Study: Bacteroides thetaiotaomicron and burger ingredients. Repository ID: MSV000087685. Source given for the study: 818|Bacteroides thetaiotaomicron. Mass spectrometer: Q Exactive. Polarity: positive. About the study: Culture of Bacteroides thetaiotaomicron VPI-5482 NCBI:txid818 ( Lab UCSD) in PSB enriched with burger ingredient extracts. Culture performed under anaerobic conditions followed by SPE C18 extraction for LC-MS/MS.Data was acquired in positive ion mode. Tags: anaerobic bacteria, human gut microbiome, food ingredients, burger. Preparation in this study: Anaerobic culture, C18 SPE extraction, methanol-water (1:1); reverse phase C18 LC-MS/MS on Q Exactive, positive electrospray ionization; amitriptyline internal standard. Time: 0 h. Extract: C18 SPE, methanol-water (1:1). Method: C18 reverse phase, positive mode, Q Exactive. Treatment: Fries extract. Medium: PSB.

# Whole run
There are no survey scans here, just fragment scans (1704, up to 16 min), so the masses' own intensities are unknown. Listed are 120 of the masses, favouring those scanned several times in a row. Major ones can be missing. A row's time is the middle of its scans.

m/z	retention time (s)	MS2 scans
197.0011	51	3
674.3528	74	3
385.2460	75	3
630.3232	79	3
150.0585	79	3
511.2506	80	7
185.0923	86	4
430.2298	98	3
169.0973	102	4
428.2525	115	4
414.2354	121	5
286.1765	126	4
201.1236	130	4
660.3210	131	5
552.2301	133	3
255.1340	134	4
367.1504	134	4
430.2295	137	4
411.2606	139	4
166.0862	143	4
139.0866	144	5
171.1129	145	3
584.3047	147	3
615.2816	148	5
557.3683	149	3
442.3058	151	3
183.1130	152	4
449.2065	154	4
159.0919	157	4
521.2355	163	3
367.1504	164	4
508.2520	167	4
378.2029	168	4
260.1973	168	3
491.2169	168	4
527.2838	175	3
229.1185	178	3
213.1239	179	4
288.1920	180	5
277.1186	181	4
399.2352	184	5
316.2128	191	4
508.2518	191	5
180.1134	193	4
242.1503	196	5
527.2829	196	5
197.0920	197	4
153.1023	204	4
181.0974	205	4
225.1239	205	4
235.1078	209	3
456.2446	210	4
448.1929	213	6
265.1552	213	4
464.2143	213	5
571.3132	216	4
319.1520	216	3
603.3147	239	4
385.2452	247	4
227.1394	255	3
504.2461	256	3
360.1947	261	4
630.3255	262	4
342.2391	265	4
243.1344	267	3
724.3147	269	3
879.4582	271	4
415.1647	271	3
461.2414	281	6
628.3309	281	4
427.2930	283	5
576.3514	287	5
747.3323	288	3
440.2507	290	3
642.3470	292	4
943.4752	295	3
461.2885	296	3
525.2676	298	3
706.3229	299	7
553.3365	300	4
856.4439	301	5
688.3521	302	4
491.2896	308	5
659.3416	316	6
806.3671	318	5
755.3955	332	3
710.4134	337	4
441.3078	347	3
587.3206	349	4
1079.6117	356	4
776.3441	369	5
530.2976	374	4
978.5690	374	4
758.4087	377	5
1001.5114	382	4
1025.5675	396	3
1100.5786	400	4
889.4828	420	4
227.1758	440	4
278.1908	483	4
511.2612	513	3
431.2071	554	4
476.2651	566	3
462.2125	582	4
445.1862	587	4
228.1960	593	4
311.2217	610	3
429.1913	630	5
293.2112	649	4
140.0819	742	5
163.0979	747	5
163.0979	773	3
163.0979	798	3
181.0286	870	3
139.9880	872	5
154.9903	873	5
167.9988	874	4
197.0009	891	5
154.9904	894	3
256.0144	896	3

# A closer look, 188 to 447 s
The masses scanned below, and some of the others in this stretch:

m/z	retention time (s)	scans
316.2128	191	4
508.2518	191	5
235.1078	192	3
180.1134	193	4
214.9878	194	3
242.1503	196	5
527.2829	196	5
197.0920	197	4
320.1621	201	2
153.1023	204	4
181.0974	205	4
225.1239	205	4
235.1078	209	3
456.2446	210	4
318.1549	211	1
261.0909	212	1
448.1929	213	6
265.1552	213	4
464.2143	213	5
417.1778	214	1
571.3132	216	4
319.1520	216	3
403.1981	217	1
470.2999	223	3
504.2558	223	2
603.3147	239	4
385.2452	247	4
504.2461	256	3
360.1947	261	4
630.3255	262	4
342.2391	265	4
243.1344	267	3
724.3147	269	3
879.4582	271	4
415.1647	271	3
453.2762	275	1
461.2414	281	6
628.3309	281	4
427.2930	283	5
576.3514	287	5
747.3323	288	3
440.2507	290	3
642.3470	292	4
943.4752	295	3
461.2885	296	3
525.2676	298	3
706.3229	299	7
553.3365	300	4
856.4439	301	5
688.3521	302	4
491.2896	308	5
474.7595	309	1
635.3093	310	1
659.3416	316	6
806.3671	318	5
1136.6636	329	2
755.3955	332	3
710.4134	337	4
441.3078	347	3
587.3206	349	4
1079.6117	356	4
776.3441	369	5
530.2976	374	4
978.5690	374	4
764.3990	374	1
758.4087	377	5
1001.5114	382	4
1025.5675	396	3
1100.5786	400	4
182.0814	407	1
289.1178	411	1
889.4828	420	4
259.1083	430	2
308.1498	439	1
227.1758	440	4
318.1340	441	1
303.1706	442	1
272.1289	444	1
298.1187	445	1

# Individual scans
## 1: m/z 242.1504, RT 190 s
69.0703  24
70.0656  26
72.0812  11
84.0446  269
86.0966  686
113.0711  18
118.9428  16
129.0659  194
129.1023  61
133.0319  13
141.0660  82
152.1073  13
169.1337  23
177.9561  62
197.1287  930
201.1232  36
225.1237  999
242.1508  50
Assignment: Tentatively CC(C)CC1NC(=O)C(CCC(N)=O)NC1=O or a related isomer (C11H19N3O3, [M+H]+). Estimated probability 0.64. Class: Carboxylic acids and derivatives.
Peaks:
84.0446 C4H6NO+
86.0966 C5H12N+
129.0659 C5H9N2O2+
129.1023 C6H13N2O+
141.0660 C6H9N2O2+
197.1287 C10H17N2O2+
225.1237 C11H17N2O3+
242.1508 C11H20N3O3+ (precursor)

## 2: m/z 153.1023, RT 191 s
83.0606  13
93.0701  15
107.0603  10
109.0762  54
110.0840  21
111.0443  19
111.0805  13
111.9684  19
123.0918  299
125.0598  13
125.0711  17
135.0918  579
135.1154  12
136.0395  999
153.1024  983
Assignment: Likely formula C8H12N2O ([M+H]+, ion C8H13N2O+).

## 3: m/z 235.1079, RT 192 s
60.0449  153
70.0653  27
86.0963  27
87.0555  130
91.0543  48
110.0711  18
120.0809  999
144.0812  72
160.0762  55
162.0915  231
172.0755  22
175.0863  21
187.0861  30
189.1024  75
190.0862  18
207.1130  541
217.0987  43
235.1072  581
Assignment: Tentatively CYCLO(-PHE-SER), O=C1NC(Cc2ccccc2)C(=O)NC1CO or a related isomer (C12H14N2O3, [M+H]+). Estimated probability 0.63.
Peaks:
60.0449 C2H6NO+
87.0555 C3H7N2O+
91.0543 C7H7+
120.0809 C8H10N+
144.0812 C10H10N+
160.0762 C10H10NO+
162.0915 C10H12NO+
189.1024 C11H13N2O+
207.1130 C11H15N2O2+
235.1072 C12H15N2O3+ (precursor)

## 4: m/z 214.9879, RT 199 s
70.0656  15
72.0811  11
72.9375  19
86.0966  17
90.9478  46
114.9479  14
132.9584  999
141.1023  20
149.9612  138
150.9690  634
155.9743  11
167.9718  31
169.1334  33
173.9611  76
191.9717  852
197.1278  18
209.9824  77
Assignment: Likely inorganic or metal-containing ion. Estimated probability 0.80.

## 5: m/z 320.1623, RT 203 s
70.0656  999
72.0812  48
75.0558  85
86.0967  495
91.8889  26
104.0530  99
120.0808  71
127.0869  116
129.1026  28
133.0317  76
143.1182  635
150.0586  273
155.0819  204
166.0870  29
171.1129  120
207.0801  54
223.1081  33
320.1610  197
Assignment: Likely formula C16H21N3O4 ([M+H]+, ion C16H22N3O4+). Estimated probability 0.71.
Possible structures for C16H21N3O4 [M+H]+ (probability):
Pro-Gly-Phe, O=C(CNC(=O)C1CCCN1)NC(Cc1ccccc1)C(=O)O (14%)
Phe-Pro-Gly, NC(Cc1ccccc1)C(=O)N1CCCC1C(=O)NCC(=O)O (8%)
Gly-Pro-Phe, NCC(=O)N1CCCC1C(=O)NC(Cc1ccccc1)C(=O)O (6%)
not listed (72%)
Peaks:
70.0656 C4H8N+
72.0812 C4H10N+
75.0558 C2H7N2O+
86.0967 C5H12N+
120.0808 C8H10N+
127.0869 C6H11N2O+
143.1182 C7H15N2O+
155.0819 C7H11N2O2+
171.1129 C8H15N2O2+
207.0801 C15H11O+
320.1610 C16H22N3O4+ (precursor)

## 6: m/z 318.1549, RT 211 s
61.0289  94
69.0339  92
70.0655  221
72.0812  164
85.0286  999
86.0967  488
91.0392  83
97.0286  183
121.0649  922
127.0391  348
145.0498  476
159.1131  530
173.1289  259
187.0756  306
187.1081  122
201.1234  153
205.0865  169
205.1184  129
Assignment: Composition C14H24NO7+; not identified further. Estimated probability 0.92. Class: Organooxygen compounds. This scan alone may not settle the call.
Peaks:
61.0289 C2H5O2+
69.0339 C4H5O+
85.0286 C4H5O2+
91.0392 C3H7O3+
97.0286 C5H5O2+
121.0649 C8H9O+
127.0391 C6H7O3+
145.0498 C6H9O4+
187.0756 C12H11O2+
205.0865 C12H13O3+

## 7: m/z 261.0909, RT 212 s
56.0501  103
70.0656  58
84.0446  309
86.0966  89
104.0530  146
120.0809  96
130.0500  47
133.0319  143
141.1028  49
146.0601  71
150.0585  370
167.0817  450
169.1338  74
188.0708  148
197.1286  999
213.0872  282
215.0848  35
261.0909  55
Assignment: Likely PyroGlu-Met, CSCCC(NC(=O)C1CCC(=O)N1)C(=O)O or a close isomer (C10H16N2O4S, [M+H]+). Estimated probability 0.75. Class: Carboxylic acids and derivatives.
Peaks:
56.0501 C3H6N+
70.0656 C4H8N+
84.0446 C4H6NO+
86.0966 C5H12N+
104.0530 C4H10NS+
120.0809 C8H10N+
130.0500 C5H8NO3+
133.0319 C5H9O2S+
141.1028 C7H13N2O+
146.0601 C9H8NO+
150.0585 C5H12NO2S+
167.0817 C8H11N2O2+
169.1338 C9H17N2O+
197.1286 C10H17N2O2+
213.0872 C9H13N2O4+
261.0909 C10H17N2O4S+ (precursor)

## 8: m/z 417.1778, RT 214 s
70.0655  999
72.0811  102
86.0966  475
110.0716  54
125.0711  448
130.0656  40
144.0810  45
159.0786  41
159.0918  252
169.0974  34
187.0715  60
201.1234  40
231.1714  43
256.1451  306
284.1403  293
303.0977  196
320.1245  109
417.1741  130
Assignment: Likely O=C(O)CC(NC(=O)C(Cc1c[nH]c2ccccc12)NC(=O)C1CCCN1)C(=O)O or a close isomer (C20H24N4O6, [M+H]+). Estimated probability 0.73.
Peaks:
70.0655 C4H8N+
72.0811 C4H10N+
86.0966 C5H12N+
110.0716 C5H8N3+
125.0711 C6H9N2O+
130.0656 C9H8N+
144.0810 C10H10N+
159.0918 C10H11N2+
187.0715 C7H11N2O4+
256.1451 C15H18N3O+
284.1403 C16H18N3O2+
303.0977 C15H15N2O5+
320.1245 C15H18N3O5+
417.1741 C20H25N4O6+ (precursor)

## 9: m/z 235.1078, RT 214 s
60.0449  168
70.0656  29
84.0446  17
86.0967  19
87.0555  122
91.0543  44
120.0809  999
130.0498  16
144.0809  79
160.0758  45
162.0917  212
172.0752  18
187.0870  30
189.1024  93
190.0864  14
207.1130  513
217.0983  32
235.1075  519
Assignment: Tentatively CYCLO(-PHE-SER), O=C1NC(Cc2ccccc2)C(=O)NC1CO or a related isomer (C12H14N2O3, [M+H]+). Estimated probability 0.63. Class: Carboxylic acids and derivatives.
Peaks:
60.0449 C2H6NO+
87.0555 C3H7N2O+
91.0543 C7H7+
120.0809 C8H10N+
144.0809 C10H10N+
160.0758 C10H10NO+
162.0917 C10H12NO+
189.1024 C11H13N2O+
207.1130 C11H15N2O2+
235.1075 C12H15N2O3+ (precursor)

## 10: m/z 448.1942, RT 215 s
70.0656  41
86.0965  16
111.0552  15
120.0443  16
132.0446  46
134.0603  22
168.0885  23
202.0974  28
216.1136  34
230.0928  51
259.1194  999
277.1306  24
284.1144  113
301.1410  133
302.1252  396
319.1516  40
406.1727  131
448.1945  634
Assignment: Tentatively NC1=NC2NCC(CNc3ccc(C(=O)NC(CCC(=O)O)C(=O)O)cc3)NC2C(=O)N1 (C19H25N7O6, [M+H]+). Estimated probability 0.60. Class: Carboxylic acids and derivatives.
Possible structures for C19H25N7O6 [M+H]+ (probability):
NC1=NC2NCC(CNc3ccc(C(=O)NC(CCC(=O)O)C(=O)O)cc3)NC2C(=O)N1 (60%)
not listed (40%)
Peaks:
70.0656 C4H8N+
132.0446 C8H6NO+
230.0928 C12H12N3O2+
259.1194 C13H15N4O2+
302.1252 C14H16N5O3+
319.1516 C14H19N6O3+
406.1727 C18H24N5O6+
448.1945 C19H26N7O6+ (precursor)

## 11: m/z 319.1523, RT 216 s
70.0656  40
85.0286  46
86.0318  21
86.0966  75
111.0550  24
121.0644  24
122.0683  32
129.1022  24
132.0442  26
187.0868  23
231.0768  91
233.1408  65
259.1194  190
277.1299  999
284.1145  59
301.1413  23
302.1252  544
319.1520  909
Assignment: Tentative composition C14H19N6O3+. This scan alone may not settle the call. Estimated probability 0.73.
Peaks:
70.0656 C4H8N+
85.0286 C4H5O2+
86.0966 C5H12N+
231.0768 C12H11N2O3+
233.1408 C12H17N4O+
259.1194 C13H15N4O2+
277.1299 C13H17N4O3+
284.1145 C14H14N5O2+
302.1252 C14H16N5O3+
319.1520 C14H19N6O3+ (precursor)

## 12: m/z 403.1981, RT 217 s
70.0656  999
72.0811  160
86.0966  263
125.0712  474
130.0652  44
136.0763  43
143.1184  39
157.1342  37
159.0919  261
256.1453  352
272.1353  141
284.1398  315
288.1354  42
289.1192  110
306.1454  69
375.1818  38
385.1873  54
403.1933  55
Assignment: Likely CC(O)C(NC(=O)C(Cc1c[nH]c2ccccc12)NC(=O)C1CCCN1)C(=O)O or a close isomer (C20H26N4O5, [M+H]+). Estimated probability 0.76.
Peaks:
70.0656 C4H8N+
72.0811 C4H10N+
86.0966 C5H12N+
125.0712 C6H9N2O+
130.0652 C9H8N+
136.0763 C8H10NO+
159.0919 C10H11N2+
256.1453 C15H18N3O+
284.1398 C16H18N3O2+
288.1354 C15H18N3O3+
289.1192 C15H17N2O4+
306.1454 C15H20N3O4+
385.1873 C20H25N4O4+
403.1933 C20H27N4O5+ (precursor)

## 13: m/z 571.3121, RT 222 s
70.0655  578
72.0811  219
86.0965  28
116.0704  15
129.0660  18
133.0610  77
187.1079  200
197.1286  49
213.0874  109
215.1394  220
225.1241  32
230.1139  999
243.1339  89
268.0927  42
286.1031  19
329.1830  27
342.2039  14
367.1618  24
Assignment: Fragments with one fitting formula: 72.0811 C4H10N+, 70.0655 C4H8N+. Commonly read as 70.0655 (proline immonium), though other structures fit.

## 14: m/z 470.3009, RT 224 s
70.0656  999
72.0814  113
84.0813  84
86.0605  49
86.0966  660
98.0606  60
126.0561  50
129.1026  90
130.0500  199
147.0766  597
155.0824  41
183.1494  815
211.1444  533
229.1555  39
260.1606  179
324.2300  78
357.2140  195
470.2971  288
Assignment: Fragments with one fitting formula: 147.0766 C5H11N2O3+, 130.0500 C5H8NO3+, 129.1026 C6H13N2O+, 98.0606 C5H8NO+, 86.0966 C5H12N+, 84.0813 C5H10N+, 72.0814 C4H10N+, 70.0656 C4H8N+. Commonly read as 86.0966 (leucine or isoleucine immonium), 70.0656 (proline immonium), though other structures fit.

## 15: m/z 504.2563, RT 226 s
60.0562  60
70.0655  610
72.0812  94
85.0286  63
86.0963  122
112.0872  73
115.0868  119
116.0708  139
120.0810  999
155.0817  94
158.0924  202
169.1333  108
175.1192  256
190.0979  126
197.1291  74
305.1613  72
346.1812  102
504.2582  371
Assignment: Candidate ion formulas, none certain: C22H38N3O10+ 0.28. Fragments with one fitting formula: 158.0924 C6H12N3O2+, 155.0817 C7H11N2O2+, 120.0810 C8H10N+, 116.0708 C5H10NO2+, 115.0868 C5H11N2O+, 112.0872 C5H10N3+, 86.0963 C5H12N+, 85.0286 C4H5O2+, 72.0812 C4H10N+, 70.0655 C4H8N+. Commonly read as 120.0810 (phenylalanine immonium), 70.0655 (proline immonium), though other structures fit.

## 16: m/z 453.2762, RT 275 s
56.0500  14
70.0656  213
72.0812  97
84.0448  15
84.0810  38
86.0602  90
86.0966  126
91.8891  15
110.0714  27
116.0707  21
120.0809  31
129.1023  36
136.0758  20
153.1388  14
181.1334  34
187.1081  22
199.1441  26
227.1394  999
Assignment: Possibly a dimer of the ion at 227.1394. Candidate ion formulas, none certain: C27H37N2O4+ 0.32. Fragments with one fitting formula: 86.0966 C5H12N+, 86.0602 C4H8NO+, 72.0812 C4H10N+, 70.0656 C4H8N+. Commonly read as 70.0656 (proline immonium), though other structures fit.

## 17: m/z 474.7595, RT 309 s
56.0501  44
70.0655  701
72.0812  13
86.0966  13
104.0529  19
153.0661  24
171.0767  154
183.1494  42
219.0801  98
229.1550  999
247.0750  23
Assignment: Fragments with one fitting formula: 171.0767 C7H11N2O3+, 70.0655 C4H8N+. Commonly read as 70.0655 (proline immonium), though other structures fit.

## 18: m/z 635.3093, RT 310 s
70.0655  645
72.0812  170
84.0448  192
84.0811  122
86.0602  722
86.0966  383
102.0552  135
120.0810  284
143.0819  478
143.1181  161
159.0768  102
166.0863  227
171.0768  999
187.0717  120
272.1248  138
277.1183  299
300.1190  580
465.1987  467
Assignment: Fragments with one fitting formula: 171.0768 C7H11N2O3+, 159.0768 C6H11N2O3+, 143.1181 C7H15N2O+, 143.0819 C6H11N2O2+, 120.0810 C8H10N+, 102.0552 C4H8NO2+, 86.0966 C5H12N+, 86.0602 C4H8NO+, 84.0811 C5H10N+, 84.0448 C4H6NO+, 72.0812 C4H10N+, 70.0655 C4H8N+. Commonly read as 120.0810 (phenylalanine immonium), 86.0966 (leucine or isoleucine immonium), 84.0448 (glutamate or glutamine fragment), though other structures fit.

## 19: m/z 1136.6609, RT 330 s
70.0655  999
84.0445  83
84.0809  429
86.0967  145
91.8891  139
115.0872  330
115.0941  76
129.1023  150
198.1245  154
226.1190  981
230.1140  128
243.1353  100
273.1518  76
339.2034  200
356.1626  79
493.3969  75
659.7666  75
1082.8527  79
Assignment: Fragments with one fitting formula: 129.1023 C6H13N2O+, 115.0872 C5H11N2O+, 86.0967 C5H12N+, 84.0809 C5H10N+, 84.0445 C4H6NO+, 70.0655 C4H8N+. Commonly read as 84.0809 (lysine or pipecolate immonium), 70.0655 (proline immonium), though other structures fit.

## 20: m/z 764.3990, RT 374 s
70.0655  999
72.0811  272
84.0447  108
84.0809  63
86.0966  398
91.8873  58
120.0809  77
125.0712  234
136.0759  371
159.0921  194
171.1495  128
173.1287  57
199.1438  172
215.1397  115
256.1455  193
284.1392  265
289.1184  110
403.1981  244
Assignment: Likely CC(C)C(N)C(=O)NC(C(=O)NC(Cc1ccc(O)cc1)C(=O)N1CCCC1C(=O)NC(Cc1c[nH]c2ccccc12)C(=O)NC(C(=O)O)C(C)O)C(C)C or a close isomer (C39H53N7O9, [M+H]+). Estimated probability 0.76. Class: Polypeptides.
Peaks:
70.0655 C4H8N+
72.0811 C4H10N+
84.0447 C4H6NO+
84.0809 C5H10N+
86.0966 C5H12N+
120.0809 C8H10N+
125.0712 C6H9N2O+
136.0759 C8H10NO+
159.0921 C10H11N2+
171.1495 C9H19N2O+
173.1287 C8H17N2O2+
199.1438 C10H19N2O2+
215.1397 C10H19N2O3+
256.1455 C15H18N3O+
284.1392 C16H18N3O2+
289.1184 C15H17N2O4+

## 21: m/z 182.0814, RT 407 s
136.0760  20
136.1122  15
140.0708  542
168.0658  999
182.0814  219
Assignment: Likely formula C9H11NO3 ([M+H]+, ion C9H12NO3+). Estimated probability 0.99. Class: Pyridines and derivatives.
Peaks:
140.0708 C7H10NO2+
168.0658 C8H10NO3+
182.0814 C9H12NO3+ (precursor)

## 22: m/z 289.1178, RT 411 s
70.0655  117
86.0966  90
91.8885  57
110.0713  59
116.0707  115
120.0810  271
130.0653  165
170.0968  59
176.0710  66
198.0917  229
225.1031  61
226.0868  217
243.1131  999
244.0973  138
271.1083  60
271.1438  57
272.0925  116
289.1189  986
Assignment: Tentative composition C15H17N2O4+. Estimated probability 0.54.
Peaks:
70.0655 C4H8N+
86.0966 C5H12N+
116.0707 C5H10NO2+
120.0810 C8H10N+
130.0653 C9H8N+
170.0968 C12H12N+
176.0710 C10H10NO2+
198.0917 C13H12NO+
225.1031 C14H13N2O+
226.0868 C14H12NO2+
243.1131 C14H15N2O2+
244.0973 C14H14NO3+
271.1083 C15H15N2O3+
272.0925 C15H14NO4+
289.1189 C15H17N2O4+ (precursor)

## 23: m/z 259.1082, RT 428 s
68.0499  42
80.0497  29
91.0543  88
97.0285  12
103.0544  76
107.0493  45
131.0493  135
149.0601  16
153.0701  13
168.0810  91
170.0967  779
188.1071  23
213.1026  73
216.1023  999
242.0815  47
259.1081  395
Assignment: Likely formula C14H14N2O3 ([M+H]+, ion C14H15N2O3+). Estimated probability 0.96.
Possible structures for C14H14N2O3 [M+H]+ (probability):
NC(=O)c1ccn(C(Cc2ccccc2)C(=O)O)c1 (in silico) (13%)
not listed (87%)
Peaks:
68.0499 C4H6N+
91.0543 C7H7+
103.0544 C8H7+
107.0493 C7H7O+
131.0493 C9H7O+
168.0810 C12H10N+
170.0967 C12H12N+
213.1026 C13H13N2O+
216.1023 C13H14NO2+
242.0815 C14H12NO3+
259.1081 C14H15N2O3+ (precursor)

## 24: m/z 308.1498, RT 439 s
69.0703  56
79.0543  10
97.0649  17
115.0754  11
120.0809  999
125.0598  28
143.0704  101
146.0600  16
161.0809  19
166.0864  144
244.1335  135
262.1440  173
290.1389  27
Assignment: Likely formula C16H21NO5 ([M+H]+, ion C16H22NO5+). Estimated probability 1.00.
Possible structures for C16H21NO5 [M+H]+ (probability):
7-[[(1S)-1-carboxy-2-phenylethyl]amino]-7-oxoheptanoic acid, O=C(O)CCCCCC(=O)NC(Cc1ccccc1)C(=O)O (in silico) (23%)
not listed (77%)
Peaks:
69.0703 C5H9+
120.0809 C8H10N+
143.0704 C7H11O3+
166.0864 C9H12NO2+
244.1335 C15H18NO2+
262.1440 C15H20NO3+

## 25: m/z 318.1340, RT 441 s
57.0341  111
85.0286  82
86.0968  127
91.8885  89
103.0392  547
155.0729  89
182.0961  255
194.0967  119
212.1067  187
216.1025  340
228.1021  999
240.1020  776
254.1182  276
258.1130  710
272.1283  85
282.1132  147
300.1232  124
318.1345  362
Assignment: Likely formula C17H19NO5 ([M+H]+, ion C17H20NO5+). Estimated probability 0.91.
Peaks:
57.0341 C3H5O+
85.0286 C4H5O2+
86.0968 C5H12N+
103.0392 C4H7O3+
182.0961 C13H12N+
194.0967 C14H12N+
212.1067 C14H14NO+
216.1025 C13H14NO2+
228.1021 C14H14NO2+
240.1020 C15H14NO2+
254.1182 C16H16NO2+
258.1130 C15H16NO3+
272.1283 C16H18NO3+
282.1132 C17H16NO3+
300.1232 C17H18NO4+
318.1345 C17H20NO5+ (precursor)

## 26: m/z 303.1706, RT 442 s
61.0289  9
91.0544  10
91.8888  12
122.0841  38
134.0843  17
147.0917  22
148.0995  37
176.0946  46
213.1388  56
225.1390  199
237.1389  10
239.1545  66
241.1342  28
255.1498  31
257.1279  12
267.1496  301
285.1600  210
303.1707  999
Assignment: Likely formula C17H22N2O3 ([M+H]+, ion C17H23N2O3+). Estimated probability 0.99.
Peaks:
122.0841 C7H10N2+•
147.0917 C9H11N2+
148.0995 C9H12N2+•
176.0946 C10H12N2O+•
213.1388 C14H17N2+
225.1390 C15H17N2+
239.1545 C16H19N2+
241.1342 C15H17N2O+
255.1498 C16H19N2O+
267.1496 C17H19N2O+
285.1600 C17H21N2O2+
303.1707 C17H23N2O3+ (precursor)

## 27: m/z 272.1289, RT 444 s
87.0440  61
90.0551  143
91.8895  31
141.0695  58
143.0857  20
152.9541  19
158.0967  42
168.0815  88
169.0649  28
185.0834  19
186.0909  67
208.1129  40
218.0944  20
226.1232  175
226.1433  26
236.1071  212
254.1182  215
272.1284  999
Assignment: Composition C16H18NO3+; not identified further. Estimated probability 0.99.
Peaks:
87.0440 C4H7O2+
90.0551 C3H8NO2+
141.0695 C11H9+
143.0857 C11H11+
158.0967 C11H12N+
168.0815 C12H10N+
169.0649 C12H9O+
186.0909 C12H12NO+
208.1129 C15H14N+
226.1232 C15H16NO+
236.1071 C16H14NO+
254.1182 C16H16NO2+
272.1284 C16H18NO3+ (precursor)

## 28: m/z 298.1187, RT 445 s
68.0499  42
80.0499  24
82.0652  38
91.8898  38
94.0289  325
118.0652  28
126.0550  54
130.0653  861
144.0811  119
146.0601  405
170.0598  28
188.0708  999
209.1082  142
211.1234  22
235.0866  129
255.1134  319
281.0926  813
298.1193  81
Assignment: Likely formula C16H15N3O3 ([M+H]+, ion C16H16N3O3+). Estimated probability 0.99.
Possible structures for C16H15N3O3 [M+H]+ (probability):
O=C(NC(Cc1c[nH]c2ccccc12)C(=O)O)c1ccc[nH]1 (in silico) (19%)
not listed (81%)
Peaks:
68.0499 C4H6N+
94.0289 C5H4NO+
126.0550 C6H8NO2+
130.0653 C9H8N+
144.0811 C10H10N+
146.0601 C9H8NO+
188.0708 C11H10NO2+
209.1082 C14H13N2+
235.0866 C15H11N2O+
255.1134 C15H15N2O2+
281.0926 C16H13N2O3+
298.1193 C16H16N3O3+ (precursor)

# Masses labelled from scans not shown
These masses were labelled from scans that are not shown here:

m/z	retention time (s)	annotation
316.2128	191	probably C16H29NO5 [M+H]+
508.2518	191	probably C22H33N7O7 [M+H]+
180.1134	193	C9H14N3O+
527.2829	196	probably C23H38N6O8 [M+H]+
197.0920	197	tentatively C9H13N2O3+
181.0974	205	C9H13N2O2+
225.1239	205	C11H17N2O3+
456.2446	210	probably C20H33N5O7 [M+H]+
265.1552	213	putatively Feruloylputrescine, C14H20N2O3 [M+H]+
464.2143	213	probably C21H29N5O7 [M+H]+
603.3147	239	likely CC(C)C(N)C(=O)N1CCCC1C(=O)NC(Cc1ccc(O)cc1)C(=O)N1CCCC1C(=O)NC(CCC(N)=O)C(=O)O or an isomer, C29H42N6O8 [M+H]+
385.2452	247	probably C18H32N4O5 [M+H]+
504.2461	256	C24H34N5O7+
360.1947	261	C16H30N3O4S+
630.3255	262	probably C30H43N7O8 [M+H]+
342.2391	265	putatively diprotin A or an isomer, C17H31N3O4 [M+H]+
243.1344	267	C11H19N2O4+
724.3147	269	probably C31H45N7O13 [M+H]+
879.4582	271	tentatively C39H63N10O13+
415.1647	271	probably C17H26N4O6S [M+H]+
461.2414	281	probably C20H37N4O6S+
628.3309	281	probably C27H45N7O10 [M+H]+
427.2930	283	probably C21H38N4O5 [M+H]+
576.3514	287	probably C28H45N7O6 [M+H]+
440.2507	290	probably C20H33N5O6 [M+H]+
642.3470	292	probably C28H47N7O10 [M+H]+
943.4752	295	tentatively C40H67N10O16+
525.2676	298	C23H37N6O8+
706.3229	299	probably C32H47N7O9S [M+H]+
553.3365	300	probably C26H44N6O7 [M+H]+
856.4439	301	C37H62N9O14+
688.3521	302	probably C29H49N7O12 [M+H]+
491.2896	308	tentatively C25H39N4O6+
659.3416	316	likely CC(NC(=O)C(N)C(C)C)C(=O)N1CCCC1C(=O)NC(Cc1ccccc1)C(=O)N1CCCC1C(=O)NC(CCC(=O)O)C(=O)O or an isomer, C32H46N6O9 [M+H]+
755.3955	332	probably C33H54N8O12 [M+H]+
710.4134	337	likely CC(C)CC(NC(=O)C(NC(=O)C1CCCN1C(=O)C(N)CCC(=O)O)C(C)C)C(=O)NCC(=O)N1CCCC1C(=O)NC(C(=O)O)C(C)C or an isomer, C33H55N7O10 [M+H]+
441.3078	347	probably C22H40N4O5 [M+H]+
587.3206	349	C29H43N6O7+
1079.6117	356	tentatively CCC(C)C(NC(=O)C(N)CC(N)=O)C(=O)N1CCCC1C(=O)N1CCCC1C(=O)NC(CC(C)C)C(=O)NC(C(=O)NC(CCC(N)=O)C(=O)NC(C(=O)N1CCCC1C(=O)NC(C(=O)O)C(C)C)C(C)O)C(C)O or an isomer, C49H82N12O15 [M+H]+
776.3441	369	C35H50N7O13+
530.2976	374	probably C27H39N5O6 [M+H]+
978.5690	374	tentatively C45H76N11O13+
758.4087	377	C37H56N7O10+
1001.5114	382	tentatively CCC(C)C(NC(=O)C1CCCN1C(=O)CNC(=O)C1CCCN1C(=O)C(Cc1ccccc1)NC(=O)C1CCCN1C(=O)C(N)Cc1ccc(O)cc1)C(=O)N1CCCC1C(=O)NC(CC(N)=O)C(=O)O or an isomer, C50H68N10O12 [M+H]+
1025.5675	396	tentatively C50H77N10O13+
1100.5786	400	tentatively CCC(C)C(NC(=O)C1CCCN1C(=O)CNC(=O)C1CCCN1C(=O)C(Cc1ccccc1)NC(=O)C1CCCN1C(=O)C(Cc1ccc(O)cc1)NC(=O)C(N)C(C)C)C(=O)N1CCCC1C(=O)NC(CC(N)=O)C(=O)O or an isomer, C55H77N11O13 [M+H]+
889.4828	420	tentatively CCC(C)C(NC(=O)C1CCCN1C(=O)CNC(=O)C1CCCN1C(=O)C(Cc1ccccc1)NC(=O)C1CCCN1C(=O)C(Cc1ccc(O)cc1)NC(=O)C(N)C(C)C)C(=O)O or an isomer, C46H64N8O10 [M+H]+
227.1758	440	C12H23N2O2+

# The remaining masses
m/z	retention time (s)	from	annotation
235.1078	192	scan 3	tentatively CYCLO(-PHE-SER) or an isomer, C12H14N2O3 [M+H]+
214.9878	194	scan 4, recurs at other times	probably an inorganic or metal-containing ion (perhaps background, or a peak's tail)
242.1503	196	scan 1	tentatively CC(C)CC1NC(=O)C(CCC(N)=O)NC1=O or an isomer, C11H19N3O3 [M+H]+
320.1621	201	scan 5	probably C16H21N3O4 [M+H]+
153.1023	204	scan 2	probably C8H12N2O [M+H]+
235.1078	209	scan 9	tentatively CYCLO(-PHE-SER) or an isomer, C12H14N2O3 [M+H]+
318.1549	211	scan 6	probably C14H24NO7+
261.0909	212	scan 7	likely PyroGlu-Met or an isomer, C10H16N2O4S [M+H]+
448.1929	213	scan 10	tentatively NC1=NC2NCC(CNc3ccc(C(=O)NC(CCC(=O)O)C(=O)O)cc3)NC2C(=O)N1, C19H25N7O6 [M+H]+
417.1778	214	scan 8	likely O=C(O)CC(NC(=O)C(Cc1c[nH]c2ccccc12)NC(=O)C1CCCN1)C(=O)O or an isomer, C20H24N4O6 [M+H]+
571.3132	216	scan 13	unknown
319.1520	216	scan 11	tentatively C14H19N6O3+
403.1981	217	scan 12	likely CC(O)C(NC(=O)C(Cc1c[nH]c2ccccc12)NC(=O)C1CCCN1)C(=O)O or an isomer, C20H26N4O5 [M+H]+
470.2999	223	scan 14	unknown
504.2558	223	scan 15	unknown
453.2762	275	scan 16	unknown
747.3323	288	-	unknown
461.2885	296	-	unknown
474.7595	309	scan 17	unknown
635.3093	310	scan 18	unknown
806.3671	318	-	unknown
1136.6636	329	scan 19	unknown
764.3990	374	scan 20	likely CC(C)C(N)C(=O)NC(C(=O)NC(Cc1ccc(O)cc1)C(=O)N1CCCC1C(=O)NC(Cc1c[nH]c2ccccc12)C(=O)NC(C(=O)O)C(C)O)C(C)C or an isomer, C39H53N7O9 [M+H]+
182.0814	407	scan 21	probably C9H11NO3 [M+H]+
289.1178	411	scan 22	tentatively C15H17N2O4+
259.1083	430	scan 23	probably C14H14N2O3 [M+H]+
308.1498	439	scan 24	probably C16H21NO5 [M+H]+
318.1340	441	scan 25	probably C17H19NO5 [M+H]+
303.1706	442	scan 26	probably C17H22N2O3 [M+H]+
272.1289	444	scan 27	C16H18NO3+
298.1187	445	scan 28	probably C16H15N3O3 [M+H]+